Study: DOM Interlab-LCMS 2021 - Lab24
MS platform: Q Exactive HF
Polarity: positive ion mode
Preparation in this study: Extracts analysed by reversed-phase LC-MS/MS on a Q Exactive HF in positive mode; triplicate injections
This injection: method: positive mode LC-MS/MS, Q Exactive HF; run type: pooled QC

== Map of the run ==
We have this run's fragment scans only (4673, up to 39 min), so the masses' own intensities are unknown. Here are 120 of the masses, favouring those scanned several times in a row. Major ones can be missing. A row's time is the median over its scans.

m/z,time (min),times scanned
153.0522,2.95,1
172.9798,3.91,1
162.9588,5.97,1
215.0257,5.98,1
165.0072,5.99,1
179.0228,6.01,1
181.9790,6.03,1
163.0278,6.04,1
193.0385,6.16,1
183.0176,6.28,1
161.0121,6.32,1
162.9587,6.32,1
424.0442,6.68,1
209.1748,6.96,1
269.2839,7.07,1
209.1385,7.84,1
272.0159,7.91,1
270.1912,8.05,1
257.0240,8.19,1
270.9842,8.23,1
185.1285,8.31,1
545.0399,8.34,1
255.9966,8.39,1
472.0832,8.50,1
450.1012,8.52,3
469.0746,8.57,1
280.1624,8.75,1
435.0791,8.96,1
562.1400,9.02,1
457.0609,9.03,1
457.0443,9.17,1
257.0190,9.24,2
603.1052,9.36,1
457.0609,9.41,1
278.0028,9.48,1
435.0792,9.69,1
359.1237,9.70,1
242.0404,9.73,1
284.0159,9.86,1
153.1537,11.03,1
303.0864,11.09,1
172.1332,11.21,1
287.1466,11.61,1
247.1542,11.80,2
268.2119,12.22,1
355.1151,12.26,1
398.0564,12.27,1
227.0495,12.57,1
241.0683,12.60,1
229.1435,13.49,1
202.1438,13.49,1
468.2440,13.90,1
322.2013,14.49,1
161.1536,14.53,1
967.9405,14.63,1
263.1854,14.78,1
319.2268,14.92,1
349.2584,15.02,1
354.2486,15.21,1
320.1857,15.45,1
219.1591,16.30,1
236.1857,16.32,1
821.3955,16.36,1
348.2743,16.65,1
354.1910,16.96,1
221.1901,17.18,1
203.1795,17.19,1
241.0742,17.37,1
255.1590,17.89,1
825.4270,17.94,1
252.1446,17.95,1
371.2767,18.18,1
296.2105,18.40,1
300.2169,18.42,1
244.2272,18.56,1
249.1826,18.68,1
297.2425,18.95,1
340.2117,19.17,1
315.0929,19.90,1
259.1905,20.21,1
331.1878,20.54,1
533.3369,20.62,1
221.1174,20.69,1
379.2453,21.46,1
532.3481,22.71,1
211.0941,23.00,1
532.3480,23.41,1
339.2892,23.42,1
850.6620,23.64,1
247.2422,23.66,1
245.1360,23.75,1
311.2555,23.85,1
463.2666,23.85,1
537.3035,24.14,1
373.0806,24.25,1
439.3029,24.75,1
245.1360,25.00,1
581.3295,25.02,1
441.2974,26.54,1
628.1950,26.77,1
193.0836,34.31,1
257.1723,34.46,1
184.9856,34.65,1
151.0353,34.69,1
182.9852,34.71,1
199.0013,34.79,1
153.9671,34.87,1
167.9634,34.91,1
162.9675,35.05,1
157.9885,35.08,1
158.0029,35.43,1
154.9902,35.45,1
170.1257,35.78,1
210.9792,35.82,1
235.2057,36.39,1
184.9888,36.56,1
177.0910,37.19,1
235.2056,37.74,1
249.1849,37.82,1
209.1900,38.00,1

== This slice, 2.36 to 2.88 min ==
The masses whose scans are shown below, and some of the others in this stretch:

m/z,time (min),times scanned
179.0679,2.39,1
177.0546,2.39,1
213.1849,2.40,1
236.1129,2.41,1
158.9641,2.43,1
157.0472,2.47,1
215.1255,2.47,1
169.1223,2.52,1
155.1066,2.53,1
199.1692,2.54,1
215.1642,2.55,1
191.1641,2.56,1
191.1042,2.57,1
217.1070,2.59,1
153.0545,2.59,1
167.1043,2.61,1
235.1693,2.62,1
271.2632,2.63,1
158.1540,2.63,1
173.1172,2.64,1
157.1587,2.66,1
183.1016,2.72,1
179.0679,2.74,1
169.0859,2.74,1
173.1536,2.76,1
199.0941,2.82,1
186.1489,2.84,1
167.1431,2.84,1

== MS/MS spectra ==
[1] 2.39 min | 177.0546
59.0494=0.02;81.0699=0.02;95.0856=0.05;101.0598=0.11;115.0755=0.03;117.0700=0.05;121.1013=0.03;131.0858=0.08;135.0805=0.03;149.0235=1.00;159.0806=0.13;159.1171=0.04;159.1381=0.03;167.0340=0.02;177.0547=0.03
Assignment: Tentatively Monoethyl phthalate, CCOC(=O)c1ccccc1C(=O)O or a related isomer (C10H10O4, [M+H-H2O]+). (p = 0.60).
Peak formulas, by exact mass:
- 149.0235 C8H5O3+ (C2H4 lost)
- 177.0547 precursor
Ranked candidates for C10H10O4 [M+H-H2O]+:
- Monoethyl phthalate, CCOC(=O)c1ccccc1C(=O)O, p=0.27
- something else, p=0.73

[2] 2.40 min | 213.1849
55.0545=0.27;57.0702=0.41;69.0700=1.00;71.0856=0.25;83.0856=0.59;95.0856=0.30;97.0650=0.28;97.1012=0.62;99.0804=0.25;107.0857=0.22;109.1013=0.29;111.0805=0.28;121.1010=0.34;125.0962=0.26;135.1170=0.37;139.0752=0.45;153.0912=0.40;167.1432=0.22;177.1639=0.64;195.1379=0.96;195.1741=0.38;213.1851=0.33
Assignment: C13H25O2+; most likely C13H24O2 as [M+H]+. No structure assigned. (p = 0.82).
Peak formulas, by exact mass:
- 55.0545 C4H7+
- 57.0702 C4H9+
- 69.0700 C5H9+
- 71.0856 C5H11+
- 83.0856 C6H11+
- 95.0856 C7H11+
- 97.0650 C6H9O+
- 97.1012 C7H13+
- 99.0804 C6H11O+
- 107.0857 C8H11+
- 109.1013 C8H13+
- 111.0805 C7H11O+
- 125.0962 C8H13O+ (C5H12O lost)
- 135.1170 C10H15+
- 167.1432 C11H19O+ (C2H6O lost)
- 177.1639 C13H21+ (2 H2O lost)
- 195.1741 C13H23O+ (H2O lost)
- 213.1851 precursor

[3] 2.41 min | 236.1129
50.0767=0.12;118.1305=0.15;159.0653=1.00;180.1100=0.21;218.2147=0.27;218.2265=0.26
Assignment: Tentatively triacetin, CC(=O)OCC(COC(C)=O)OC(C)=O (C9H14O6, [M+NH4]+).

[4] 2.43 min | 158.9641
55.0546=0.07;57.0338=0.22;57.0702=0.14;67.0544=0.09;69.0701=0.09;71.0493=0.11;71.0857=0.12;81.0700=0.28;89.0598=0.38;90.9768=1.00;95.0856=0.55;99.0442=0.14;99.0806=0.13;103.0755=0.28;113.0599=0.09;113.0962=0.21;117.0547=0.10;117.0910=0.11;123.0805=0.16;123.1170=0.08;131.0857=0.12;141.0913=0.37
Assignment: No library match. Formula: undetermined.

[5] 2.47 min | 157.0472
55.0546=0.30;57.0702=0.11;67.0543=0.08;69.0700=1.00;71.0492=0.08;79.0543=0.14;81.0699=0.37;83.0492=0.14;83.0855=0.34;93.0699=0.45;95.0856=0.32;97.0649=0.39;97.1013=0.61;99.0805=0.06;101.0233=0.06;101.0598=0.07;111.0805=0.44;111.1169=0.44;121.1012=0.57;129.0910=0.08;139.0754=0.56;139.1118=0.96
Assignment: Ion formula probably C5H10NaO4+. Some main peaks are unassigned, so the spectrum may be mixed.

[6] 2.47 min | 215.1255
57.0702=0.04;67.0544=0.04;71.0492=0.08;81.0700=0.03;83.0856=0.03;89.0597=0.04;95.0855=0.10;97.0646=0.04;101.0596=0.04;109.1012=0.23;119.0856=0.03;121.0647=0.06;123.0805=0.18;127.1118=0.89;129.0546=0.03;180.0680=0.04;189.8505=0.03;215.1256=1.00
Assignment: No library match. Ranked ion formulas (unconfirmed): C9H20NaO4+, score 0.25.

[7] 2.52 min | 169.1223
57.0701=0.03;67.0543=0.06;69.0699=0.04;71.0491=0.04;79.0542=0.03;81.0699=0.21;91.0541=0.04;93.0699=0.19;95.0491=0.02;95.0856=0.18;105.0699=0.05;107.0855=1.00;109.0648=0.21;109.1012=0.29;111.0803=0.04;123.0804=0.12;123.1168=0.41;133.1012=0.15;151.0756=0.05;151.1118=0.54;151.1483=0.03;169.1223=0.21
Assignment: Ion formula C10H17O2+; adduct and structure open. (p = 1.00).
Peak formulas, by exact mass:
- 67.0543 C5H7+
- 81.0699 C6H9+ (C4H8O2 lost)
- 91.0541 C7H7+
- 93.0699 C7H9+ (C3H8O2 lost)
- 95.0856 C7H11+ (C3H6O2 lost)
- 105.0699 C8H9+
- 107.0855 C8H11+ (C2H6O2 lost)
- 109.0648 C7H9O+ (C3H8O lost)
- 109.1012 C8H13+ (C2H4O2 lost)
- 111.0803 C7H11O+ (C3H6O lost)
- 123.0804 C8H11O+ (C2H6O lost)
- 123.1168 C9H15+ (CH2O2 lost)
- 133.1012 C10H13+ (2 H2O lost)
- 151.1118 C10H15O+ (H2O lost)
- 169.1223 precursor

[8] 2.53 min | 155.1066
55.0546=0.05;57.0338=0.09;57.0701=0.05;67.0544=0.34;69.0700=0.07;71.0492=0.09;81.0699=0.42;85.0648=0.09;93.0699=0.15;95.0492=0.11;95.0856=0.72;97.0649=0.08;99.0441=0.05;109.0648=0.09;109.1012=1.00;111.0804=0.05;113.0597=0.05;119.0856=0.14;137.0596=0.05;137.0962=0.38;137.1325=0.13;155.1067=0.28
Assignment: C9H15O2+; most likely C9H14O2 as [M+H]+. No structure assigned. (p = 0.82).
Peak formulas, by exact mass:
- 55.0546 C4H7+
- 57.0338 C3H5O+ (C6H10O lost)
- 57.0701 C4H9+ (C5H6O2 lost)
- 67.0544 C5H7+ (C4H8O2 lost)
- 69.0700 C5H9+ (C4H6O2 lost)
- 71.0492 C4H7O+ (C5H8O lost)
- 81.0699 C6H9+ (C3H6O2 lost)
- 85.0648 C5H9O+ (C4H6O lost)
- 93.0699 C7H9+ (C2H6O2 lost)
- 95.0492 C6H7O+ (C3H8O lost)
- 95.0856 C7H11+ (C2H4O2 lost)
- 97.0649 C6H9O+ (C3H6O lost)
- 99.0441 C5H7O2+ (C4H8 lost)
- 109.0648 C7H9O+ (C2H6O lost)
- 109.1012 C8H13+ (CH2O2 lost)
- 111.0804 C7H11O+ (C2H4O lost)
- 113.0597 C6H9O2+ (C3H6 lost)
- 119.0856 C9H11+ (2 H2O lost)
- 137.0962 C9H13O+ (H2O lost)
- 155.1067 precursor
Ranked candidates for C9H14O2 [M+H]+:
- 5-pent-1-enyloxolan-2-one, CCCC=CC1CCC(=O)O1, p=0.18
- something else, p=0.82

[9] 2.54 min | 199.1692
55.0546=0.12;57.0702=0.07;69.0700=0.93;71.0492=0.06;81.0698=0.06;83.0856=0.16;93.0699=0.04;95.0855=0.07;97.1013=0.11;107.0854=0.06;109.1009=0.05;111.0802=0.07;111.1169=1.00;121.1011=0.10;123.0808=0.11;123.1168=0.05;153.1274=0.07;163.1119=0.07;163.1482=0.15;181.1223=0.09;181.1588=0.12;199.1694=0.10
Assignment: C12H23O2+; most likely C12H22O2 as [M+H]+. No structure assigned. (p = 0.70).
Peak formulas, by exact mass:
- 55.0546 C4H7+
- 57.0702 C4H9+
- 69.0700 C5H9+
- 71.0492 C4H7O+
- 81.0698 C6H9+
- 83.0856 C6H11+
- 93.0699 C7H9+
- 95.0855 C7H11+
- 97.1013 C7H13+
- 107.0854 C8H11+
- 109.1009 C8H13+ (C4H10O2 lost)
- 111.0802 C7H11O+ (C5H12O lost)
- 111.1169 C8H15+ (C4H8O2 lost)
- 121.1011 C9H13+
- 123.1168 C9H15+ (C3H8O2 lost)
- 153.1274 C10H17O+ (C2H6O lost)
- 163.1482 C12H19+ (2 H2O lost)
- 181.1588 C12H21O+ (H2O lost)
- 199.1694 precursor

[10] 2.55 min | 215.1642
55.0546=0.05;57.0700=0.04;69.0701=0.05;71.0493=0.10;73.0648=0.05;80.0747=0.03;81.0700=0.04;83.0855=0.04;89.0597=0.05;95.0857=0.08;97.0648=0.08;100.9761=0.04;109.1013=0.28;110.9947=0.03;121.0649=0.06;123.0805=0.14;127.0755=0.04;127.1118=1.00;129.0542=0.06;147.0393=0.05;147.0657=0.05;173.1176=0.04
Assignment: C12H23O3+; most likely C12H22O3 as [M+H]+. No structure assigned. (p = 0.91).
Peak formulas, by exact mass:
- 55.0546 C4H7+
- 69.0701 C5H9+
- 71.0493 C4H7O+
- 73.0648 C4H9O+
- 81.0700 C6H9+
- 83.0855 C6H11+
- 95.0857 C7H11+
- 97.0648 C6H9O+
- 109.1013 C8H13+
- 127.1118 C8H15O+ (C4H8O2 lost)
- 129.0542 C6H9O3+ (C6H14 lost)

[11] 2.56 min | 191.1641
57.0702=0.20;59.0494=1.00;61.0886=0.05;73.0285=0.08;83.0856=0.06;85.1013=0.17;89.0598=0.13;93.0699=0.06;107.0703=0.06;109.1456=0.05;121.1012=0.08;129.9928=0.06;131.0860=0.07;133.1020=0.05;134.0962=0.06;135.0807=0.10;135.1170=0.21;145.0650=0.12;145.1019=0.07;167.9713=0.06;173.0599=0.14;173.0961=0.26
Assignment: C10H23O3+; most likely C10H22O3 as [M+H]+. No structure assigned. (p = 0.93).
Peak formulas, by exact mass:
- 57.0702 C4H9+
- 59.0494 C3H7O+
- 73.0285 C3H5O2+
- 83.0856 C6H11+
- 85.1013 C6H13+
- 89.0598 C4H9O2+
- 93.0699 C7H9+
- 107.0703 C4H11O3+ (C6H12 lost)
- 121.1012 C9H13+

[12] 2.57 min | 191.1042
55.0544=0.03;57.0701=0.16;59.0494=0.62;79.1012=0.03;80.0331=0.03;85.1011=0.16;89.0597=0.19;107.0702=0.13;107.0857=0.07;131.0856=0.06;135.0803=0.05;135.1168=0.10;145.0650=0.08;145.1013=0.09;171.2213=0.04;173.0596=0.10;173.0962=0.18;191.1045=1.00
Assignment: Ion formula C10H16NaO2+; adduct and structure open. (p = 0.93).
Peak formulas, by exact mass:
- 55.0544 C4H7+
- 57.0701 C4H9+
- 59.0494 C3H7O+
- 85.1011 C6H13+
- 107.0857 C8H11+ (C2H5NaO2 lost)
- 131.0856 C10H11+
- 135.0803 C9H11O+
- 191.1045 precursor

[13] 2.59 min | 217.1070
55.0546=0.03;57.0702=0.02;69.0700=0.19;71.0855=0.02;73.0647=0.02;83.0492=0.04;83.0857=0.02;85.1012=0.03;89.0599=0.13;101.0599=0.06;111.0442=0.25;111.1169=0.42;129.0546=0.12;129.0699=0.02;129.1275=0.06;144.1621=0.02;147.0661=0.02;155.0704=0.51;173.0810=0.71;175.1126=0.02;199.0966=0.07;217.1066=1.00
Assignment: Ion formula probably C10H17O5+. (p = 0.82).
Peak formulas, by exact mass:
- 55.0546 C4H7+
- 69.0700 C5H9+
- 83.0492 C5H7O+
- 89.0599 C4H9O2+
- 101.0599 C5H9O2+
- 111.0442 C6H7O2+
- 111.1169 C8H15+
- 129.0546 C6H9O3+ (C4H8O2 lost)
- 129.1275 C8H17O+ (C2O4 lost)
- 155.0704 C8H11O3+ (C2H6O2 lost)
- 173.0810 C8H13O4+ (C2H4O lost)
- 199.0966 C10H15O4+ (H2O lost)
- 217.1066 precursor

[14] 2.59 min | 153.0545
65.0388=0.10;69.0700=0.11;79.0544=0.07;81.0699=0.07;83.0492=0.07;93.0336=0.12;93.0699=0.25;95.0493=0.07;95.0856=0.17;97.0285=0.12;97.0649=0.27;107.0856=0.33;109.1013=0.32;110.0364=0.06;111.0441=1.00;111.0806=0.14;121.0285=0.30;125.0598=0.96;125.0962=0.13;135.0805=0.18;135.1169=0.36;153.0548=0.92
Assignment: C8H9O3+; most likely C8H8O3 as [M+H]+. No structure assigned. (p = 0.74).
Peak formulas, by exact mass:
- 65.0388 C5H5+ (C3H4O3 lost)
- 69.0700 C5H9+ (C3O3 lost)
- 79.0544 C6H7+ (C2H2O3 lost)
- 81.0699 C6H9+ (C2O3 lost)
- 83.0492 C5H7O+ (C3H2O2 lost)
- 93.0336 C6H5O+ (C2H4O2 lost)
- 95.0493 C6H7O+ (C2H2O2 lost)
- 97.0285 C5H5O2+ (C3H4O lost)
- 97.0649 C6H9O+ (C2O2 lost)
- 111.0441 C6H7O2+ (C2H2O lost)
- 121.0285 C7H5O2+ (CH4O lost)
- 125.0598 C7H9O2+ (CO lost)
- 153.0548 precursor

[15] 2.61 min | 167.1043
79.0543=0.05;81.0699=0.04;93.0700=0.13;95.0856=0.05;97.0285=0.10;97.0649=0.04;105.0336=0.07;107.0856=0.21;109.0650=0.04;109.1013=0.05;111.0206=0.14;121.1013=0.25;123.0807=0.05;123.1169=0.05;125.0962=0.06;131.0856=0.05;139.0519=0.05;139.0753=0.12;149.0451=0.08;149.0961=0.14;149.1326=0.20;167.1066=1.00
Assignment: Ion formula C10H15O2+; adduct and structure open. (p = 0.92).
Peak formulas, by exact mass:
- 79.0543 C6H7+ (C4H8O2 lost)
- 81.0699 C6H9+ (C4H6O2 lost)
- 93.0700 C7H9+ (C3H6O2 lost)
- 95.0856 C7H11+ (C3H4O2 lost)
- 97.0285 C5H5O2+ (C5H10 lost)
- 97.0649 C6H9O+ (C4H6O lost)
- 105.0336 C7H5O+
- 107.0856 C8H11+ (C2H4O2 lost)
- 109.0650 C7H9O+ (C3H6O lost)
- 109.1013 C8H13+ (C2H2O2 lost)
- 121.1013 C9H13+ (CH2O2 lost)
- 123.0807 C8H11O+ (C2H4O lost)
- 123.1169 C9H15+ (CO2 lost)
- 125.0962 C8H13O+ (C2H2O lost)
- 131.0856 C10H11+ (2 H2O lost)
- 139.0753 C8H11O2+ (C2H4 lost)
- 149.0961 C10H13O+ (H2O lost)
- 167.1066 precursor

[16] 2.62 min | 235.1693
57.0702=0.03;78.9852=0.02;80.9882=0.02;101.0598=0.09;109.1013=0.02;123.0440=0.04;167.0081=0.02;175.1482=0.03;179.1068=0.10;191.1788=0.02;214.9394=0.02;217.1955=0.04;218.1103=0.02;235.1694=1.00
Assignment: C15H23O2+; most likely C15H22O2 as [M+H]+. No structure assigned. (p = 0.97).
Peak formulas, by exact mass:
- 57.0702 C4H9+
- 101.0598 C5H9O2+
- 109.1013 C8H13+
- 123.0440 C7H7O2+
- 175.1482 C13H19+ (C2H4O2 lost)
- 179.1068 C11H15O2+ (C4H8 lost)
- 191.1788 C14H23+ (CO2 lost)
- 235.1694 precursor
Ranked candidates for C15H22O2 [M+H]+:
- 3,5-Ditert-butyl-4-hydroxybenzaldehyde, CC(C)(C)c1cc(C=O)cc(C(C)(C)C)c1O, p=0.36
- 3,5-Di-tert-butylsalicylaldehyde, CC(C)(C)c1cc(C=O)c(O)c(C(C)(C)C)c1, p=0.07
- something else, p=0.57

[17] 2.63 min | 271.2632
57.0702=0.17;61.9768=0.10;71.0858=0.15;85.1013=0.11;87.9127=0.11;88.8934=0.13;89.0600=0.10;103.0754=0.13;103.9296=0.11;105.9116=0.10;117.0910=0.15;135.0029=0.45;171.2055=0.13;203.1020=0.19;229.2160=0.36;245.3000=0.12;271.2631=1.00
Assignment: C17H35O2+; most likely C17H34O2 as [M+H]+. No structure assigned.

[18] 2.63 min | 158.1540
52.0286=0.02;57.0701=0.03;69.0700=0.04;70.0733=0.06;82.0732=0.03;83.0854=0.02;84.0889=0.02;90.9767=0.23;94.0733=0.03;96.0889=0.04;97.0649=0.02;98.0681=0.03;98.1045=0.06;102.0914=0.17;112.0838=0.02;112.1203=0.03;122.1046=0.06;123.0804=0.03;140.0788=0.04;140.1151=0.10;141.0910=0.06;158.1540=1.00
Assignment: Ion formula probably C9H20NO+.

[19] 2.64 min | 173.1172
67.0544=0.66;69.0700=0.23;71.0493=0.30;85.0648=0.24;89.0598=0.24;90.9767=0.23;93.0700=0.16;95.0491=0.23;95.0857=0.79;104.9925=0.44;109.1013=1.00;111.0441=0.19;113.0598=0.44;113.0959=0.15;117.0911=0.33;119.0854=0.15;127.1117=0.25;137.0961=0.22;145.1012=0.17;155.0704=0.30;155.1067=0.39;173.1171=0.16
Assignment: Ion formula C9H17O3+; adduct and structure open. (p = 0.99).
Peak formulas, by exact mass:
- 67.0544 C5H7+
- 69.0700 C5H9+
- 71.0493 C4H7O+
- 85.0648 C5H9O+ (C4H8O2 lost)
- 89.0598 C4H9O2+ (C5H8O lost)
- 93.0700 C7H9+
- 95.0491 C6H7O+
- 95.0857 C7H11+ (C2H6O3 lost)
- 109.1013 C8H13+ (CH2O2 + H2O lost)
- 111.0441 C6H7O2+
- 113.0598 C6H9O2+ (C3H8O lost)
- 113.0959 C7H13O+ (C2H4O2 lost)
- 117.0911 C6H13O2+ (C3H4O lost)
- 119.0854 C9H11+ (3 H2O lost)
- 127.1117 C8H15O+ (CH2O2 lost)
- 137.0961 C9H13O+ (2 H2O lost)
- 155.1067 C9H15O2+ (H2O lost)
- 173.1171 precursor

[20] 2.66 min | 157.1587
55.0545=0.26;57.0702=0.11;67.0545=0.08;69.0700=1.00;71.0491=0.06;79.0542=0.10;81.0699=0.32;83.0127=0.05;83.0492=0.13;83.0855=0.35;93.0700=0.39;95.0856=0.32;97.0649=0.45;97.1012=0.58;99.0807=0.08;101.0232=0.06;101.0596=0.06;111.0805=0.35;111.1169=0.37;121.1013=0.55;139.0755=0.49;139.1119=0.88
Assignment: C10H21O+; most likely C10H20O as [M+H]+. No structure assigned. (p = 0.97).
Peak formulas, by exact mass:
- 55.0545 C4H7+
- 57.0702 C4H9+
- 67.0545 C5H7+
- 69.0700 C5H9+ (C5H12O lost)
- 71.0491 C4H7O+ (C6H14 lost)
- 81.0699 C6H9+
- 83.0855 C6H11+ (C4H10O lost)
- 95.0856 C7H11+
- 97.1012 C7H13+ (C3H8O lost)
- 99.0807 C6H11O+ (C4H10 lost)
- 111.1169 C8H15+ (C2H6O lost)
Ranked candidates for C10H20O [M+H]+:
- Menthol(-), CC1CCC(C(C)C)C(O)C1, p=0.08
- Dihydromyrcenol, C=CC(C)CCCC(C)(C)O, p=0.06
- Rhodinol, C=C(C)CCCC(C)CCO, p=0.04
- something else, p=0.82

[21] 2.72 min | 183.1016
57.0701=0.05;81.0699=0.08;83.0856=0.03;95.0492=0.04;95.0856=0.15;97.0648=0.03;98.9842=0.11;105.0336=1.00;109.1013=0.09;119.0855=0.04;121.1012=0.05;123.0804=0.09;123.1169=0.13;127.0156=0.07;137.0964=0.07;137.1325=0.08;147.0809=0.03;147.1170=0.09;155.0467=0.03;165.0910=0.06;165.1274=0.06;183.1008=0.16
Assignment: C10H15O3+; most likely C10H14O3 as [M+H]+. No structure assigned. (p = 0.82).
Peak formulas, by exact mass:
- 57.0701 C4H9+
- 81.0699 C6H9+
- 95.0856 C7H11+ (C3H4O3 lost)
- 105.0336 C7H5O+
- 109.1013 C8H13+ (C2H2O3 lost)
- 119.0855 C9H11+ (CH2O2 + H2O lost)
- 121.1012 C9H13+ (CH2O3 lost)
- 123.0804 C8H11O+ (C2H4O2 lost)
- 137.0964 C9H13O+ (CH2O2 lost)
- 165.0910 C10H13O2+ (H2O lost)
- 183.1008 precursor

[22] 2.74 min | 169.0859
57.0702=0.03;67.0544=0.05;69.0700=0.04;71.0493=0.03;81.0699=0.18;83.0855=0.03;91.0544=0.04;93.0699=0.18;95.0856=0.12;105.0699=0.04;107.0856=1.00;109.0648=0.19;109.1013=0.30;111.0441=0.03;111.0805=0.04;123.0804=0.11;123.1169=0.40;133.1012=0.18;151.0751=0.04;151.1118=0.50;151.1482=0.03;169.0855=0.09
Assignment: C9H13O3+; most likely C9H12O3 as [M+H]+. No structure assigned. (p = 0.92).
Peak formulas, by exact mass:
- 67.0544 C5H7+
- 69.0700 C5H9+
- 81.0699 C6H9+ (C3H4O3 lost)
- 91.0544 C7H7+ (C2H6O3 lost)
- 93.0699 C7H9+ (C2H4O3 lost)
- 95.0856 C7H11+ (C2H2O3 lost)
- 105.0699 C8H9+ (CH2O2 + H2O lost)
- 107.0856 C8H11+ (CH2O3 lost)
- 109.0648 C7H9O+ (C2H4O2 lost)
- 111.0805 C7H11O+ (C2H2O2 lost)
- 123.0804 C8H11O+ (CH2O2 lost)
- 151.0751 C9H11O2+ (H2O lost)
- 169.0855 precursor

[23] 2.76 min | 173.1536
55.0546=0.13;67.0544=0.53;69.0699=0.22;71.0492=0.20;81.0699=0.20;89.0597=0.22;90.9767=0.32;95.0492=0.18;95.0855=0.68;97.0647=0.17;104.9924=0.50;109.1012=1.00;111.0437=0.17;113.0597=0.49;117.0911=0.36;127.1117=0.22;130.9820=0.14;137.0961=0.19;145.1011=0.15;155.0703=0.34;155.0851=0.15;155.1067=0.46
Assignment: C10H21O2+; most likely C10H20O2 as [M+H]+. No structure assigned. (p = 0.99).
Peak formulas, by exact mass:
- 55.0546 C4H7+
- 67.0544 C5H7+
- 69.0699 C5H9+
- 71.0492 C4H7O+
- 81.0699 C6H9+
- 95.0855 C7H11+
- 109.1012 C8H13+
- 117.0911 C6H13O2+ (C4H8 lost)
- 127.1117 C8H15O+ (C2H6O lost)

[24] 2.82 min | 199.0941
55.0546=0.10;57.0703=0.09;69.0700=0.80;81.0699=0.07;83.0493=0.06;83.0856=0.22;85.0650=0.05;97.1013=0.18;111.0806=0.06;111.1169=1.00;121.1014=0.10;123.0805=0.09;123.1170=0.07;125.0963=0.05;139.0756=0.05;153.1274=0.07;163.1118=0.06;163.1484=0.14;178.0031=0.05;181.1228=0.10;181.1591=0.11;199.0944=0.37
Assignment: Ion formula probably C8H16NaO4+. (p = 0.77).
Peak formulas, by exact mass:
- 55.0546 C4H7+
- 57.0703 C4H9+
- 69.0700 C5H9+
- 81.0699 C6H9+
- 83.0493 C5H7O+
- 83.0856 C6H11+
- 85.0650 C5H9O+
- 97.1013 C7H13+
- 111.0806 C7H11O+
- 123.0805 C8H11O+
- 125.0963 C8H13O+
- 139.0756 C8H11O2+
- 199.0944 precursor

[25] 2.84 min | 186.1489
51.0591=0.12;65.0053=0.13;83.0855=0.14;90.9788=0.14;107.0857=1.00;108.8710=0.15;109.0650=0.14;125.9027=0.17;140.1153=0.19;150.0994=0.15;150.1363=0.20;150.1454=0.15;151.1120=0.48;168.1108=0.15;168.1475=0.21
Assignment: Ion formula C10H20NO2+; adduct and structure open. (p = 1.00).
Peak formulas, by exact mass:
- 83.0855 C6H11+
- 107.0857 C8H11+
- 109.0650 C7H9O+
- 151.1120 C10H15O+ (H2O + NH3 lost)
Ranked candidates:
- Atagabalin, CC1CC(CN)(CC(=O)O)CC1C as [M+H]+, p=0.10
- UNII-X12NB2ST6R, CCC=CCCC1CCC(=O)O1 as [M+NH4]+, p=0.05
- something else, p=0.85

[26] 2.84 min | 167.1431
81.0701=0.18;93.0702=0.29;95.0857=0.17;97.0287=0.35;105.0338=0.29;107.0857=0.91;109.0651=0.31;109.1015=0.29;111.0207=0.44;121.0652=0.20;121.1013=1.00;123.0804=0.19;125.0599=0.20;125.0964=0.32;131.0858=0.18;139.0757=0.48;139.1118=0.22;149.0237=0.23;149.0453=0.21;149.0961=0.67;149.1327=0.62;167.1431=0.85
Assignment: Ion formula C11H19O+; adduct and structure open. (p = 1.00).
Peak formulas, by exact mass:
- 81.0701 C6H9+ (C5H10O lost)
- 93.0702 C7H9+ (C4H10O lost)
- 95.0857 C7H11+ (C4H8O lost)
- 107.0857 C8H11+ (C3H8O lost)
- 109.0651 C7H9O+ (C4H10 lost)
- 109.1015 C8H13+ (C3H6O lost)
- 121.1013 C9H13+ (C2H6O lost)
- 123.0804 C8H11O+ (C3H8 lost)
- 125.0964 C8H13O+ (C3H6 lost)
- 139.1118 C9H15O+ (C2H4 lost)
- 149.1327 C11H17+ (H2O lost)
- 167.1431 precursor

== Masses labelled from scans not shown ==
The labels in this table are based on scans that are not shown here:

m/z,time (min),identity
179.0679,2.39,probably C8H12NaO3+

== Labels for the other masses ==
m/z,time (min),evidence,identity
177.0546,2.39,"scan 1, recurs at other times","tentatively Monoethyl phthalate or an isomer, C10H10O4 [M+H-H2O]+, usually a lab contaminant (perhaps background, or a peak's tail)"
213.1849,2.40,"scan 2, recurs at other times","probably C13H24O2 [M+H]+ (perhaps background, or a peak's tail)"
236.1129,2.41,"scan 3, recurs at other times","tentatively triacetin, C9H14O6 [M+NH4]+ (perhaps background, or a peak's tail)"
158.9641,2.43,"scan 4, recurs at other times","no label (perhaps background, or a peak's tail)"
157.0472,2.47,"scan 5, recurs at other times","tentatively C5H10NaO4+ (the spectrum may be mixed) (perhaps background, or a peak's tail)"
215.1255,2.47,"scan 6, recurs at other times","no label (perhaps background, or a peak's tail)"
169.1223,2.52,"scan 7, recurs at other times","C10H17O2+ (perhaps background, or a peak's tail)"
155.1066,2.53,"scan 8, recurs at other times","probably C9H14O2 [M+H]+ (perhaps background, or a peak's tail)"
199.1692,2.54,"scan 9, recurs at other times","probably C12H22O2 [M+H]+ (perhaps background, or a peak's tail)"
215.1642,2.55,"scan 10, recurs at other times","probably C12H22O3 [M+H]+ (perhaps background, or a peak's tail)"
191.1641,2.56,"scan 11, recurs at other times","probably C10H22O3 [M+H]+ (perhaps background, or a peak's tail)"
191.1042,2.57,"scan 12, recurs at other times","C10H16NaO2+ (perhaps background, or a peak's tail)"
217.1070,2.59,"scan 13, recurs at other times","tentatively C10H17O5+ (perhaps background, or a peak's tail)"
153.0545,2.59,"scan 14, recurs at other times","probably C8H8O3 [M+H]+ (perhaps background, or a peak's tail)"
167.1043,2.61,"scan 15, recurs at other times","C10H15O2+ (perhaps background, or a peak's tail)"
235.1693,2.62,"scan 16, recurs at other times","probably C15H22O2 [M+H]+ (perhaps background, or a peak's tail)"
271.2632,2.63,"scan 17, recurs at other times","probably C17H34O2 [M+H]+ (perhaps background, or a peak's tail)"
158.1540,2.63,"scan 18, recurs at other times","tentatively C9H20NO+ (perhaps background, or a peak's tail)"
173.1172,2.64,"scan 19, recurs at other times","C9H17O3+ (perhaps background, or a peak's tail)"
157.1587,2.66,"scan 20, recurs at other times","probably C10H20O [M+H]+ (perhaps background, or a peak's tail)"
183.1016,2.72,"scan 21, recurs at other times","probably C10H14O3 [M+H]+ (perhaps background, or a peak's tail)"
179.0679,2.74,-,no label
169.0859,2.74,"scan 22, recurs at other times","probably C9H12O3 [M+H]+ (perhaps background, or a peak's tail)"
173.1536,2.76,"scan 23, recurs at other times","probably C10H20O2 [M+H]+ (perhaps background, or a peak's tail)"
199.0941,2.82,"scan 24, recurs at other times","tentatively C8H16NaO4+ (perhaps background, or a peak's tail)"
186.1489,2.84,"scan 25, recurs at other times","C10H20NO2+ (perhaps background, or a peak's tail)"
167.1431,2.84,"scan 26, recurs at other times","C11H19O+ (perhaps background, or a peak's tail)"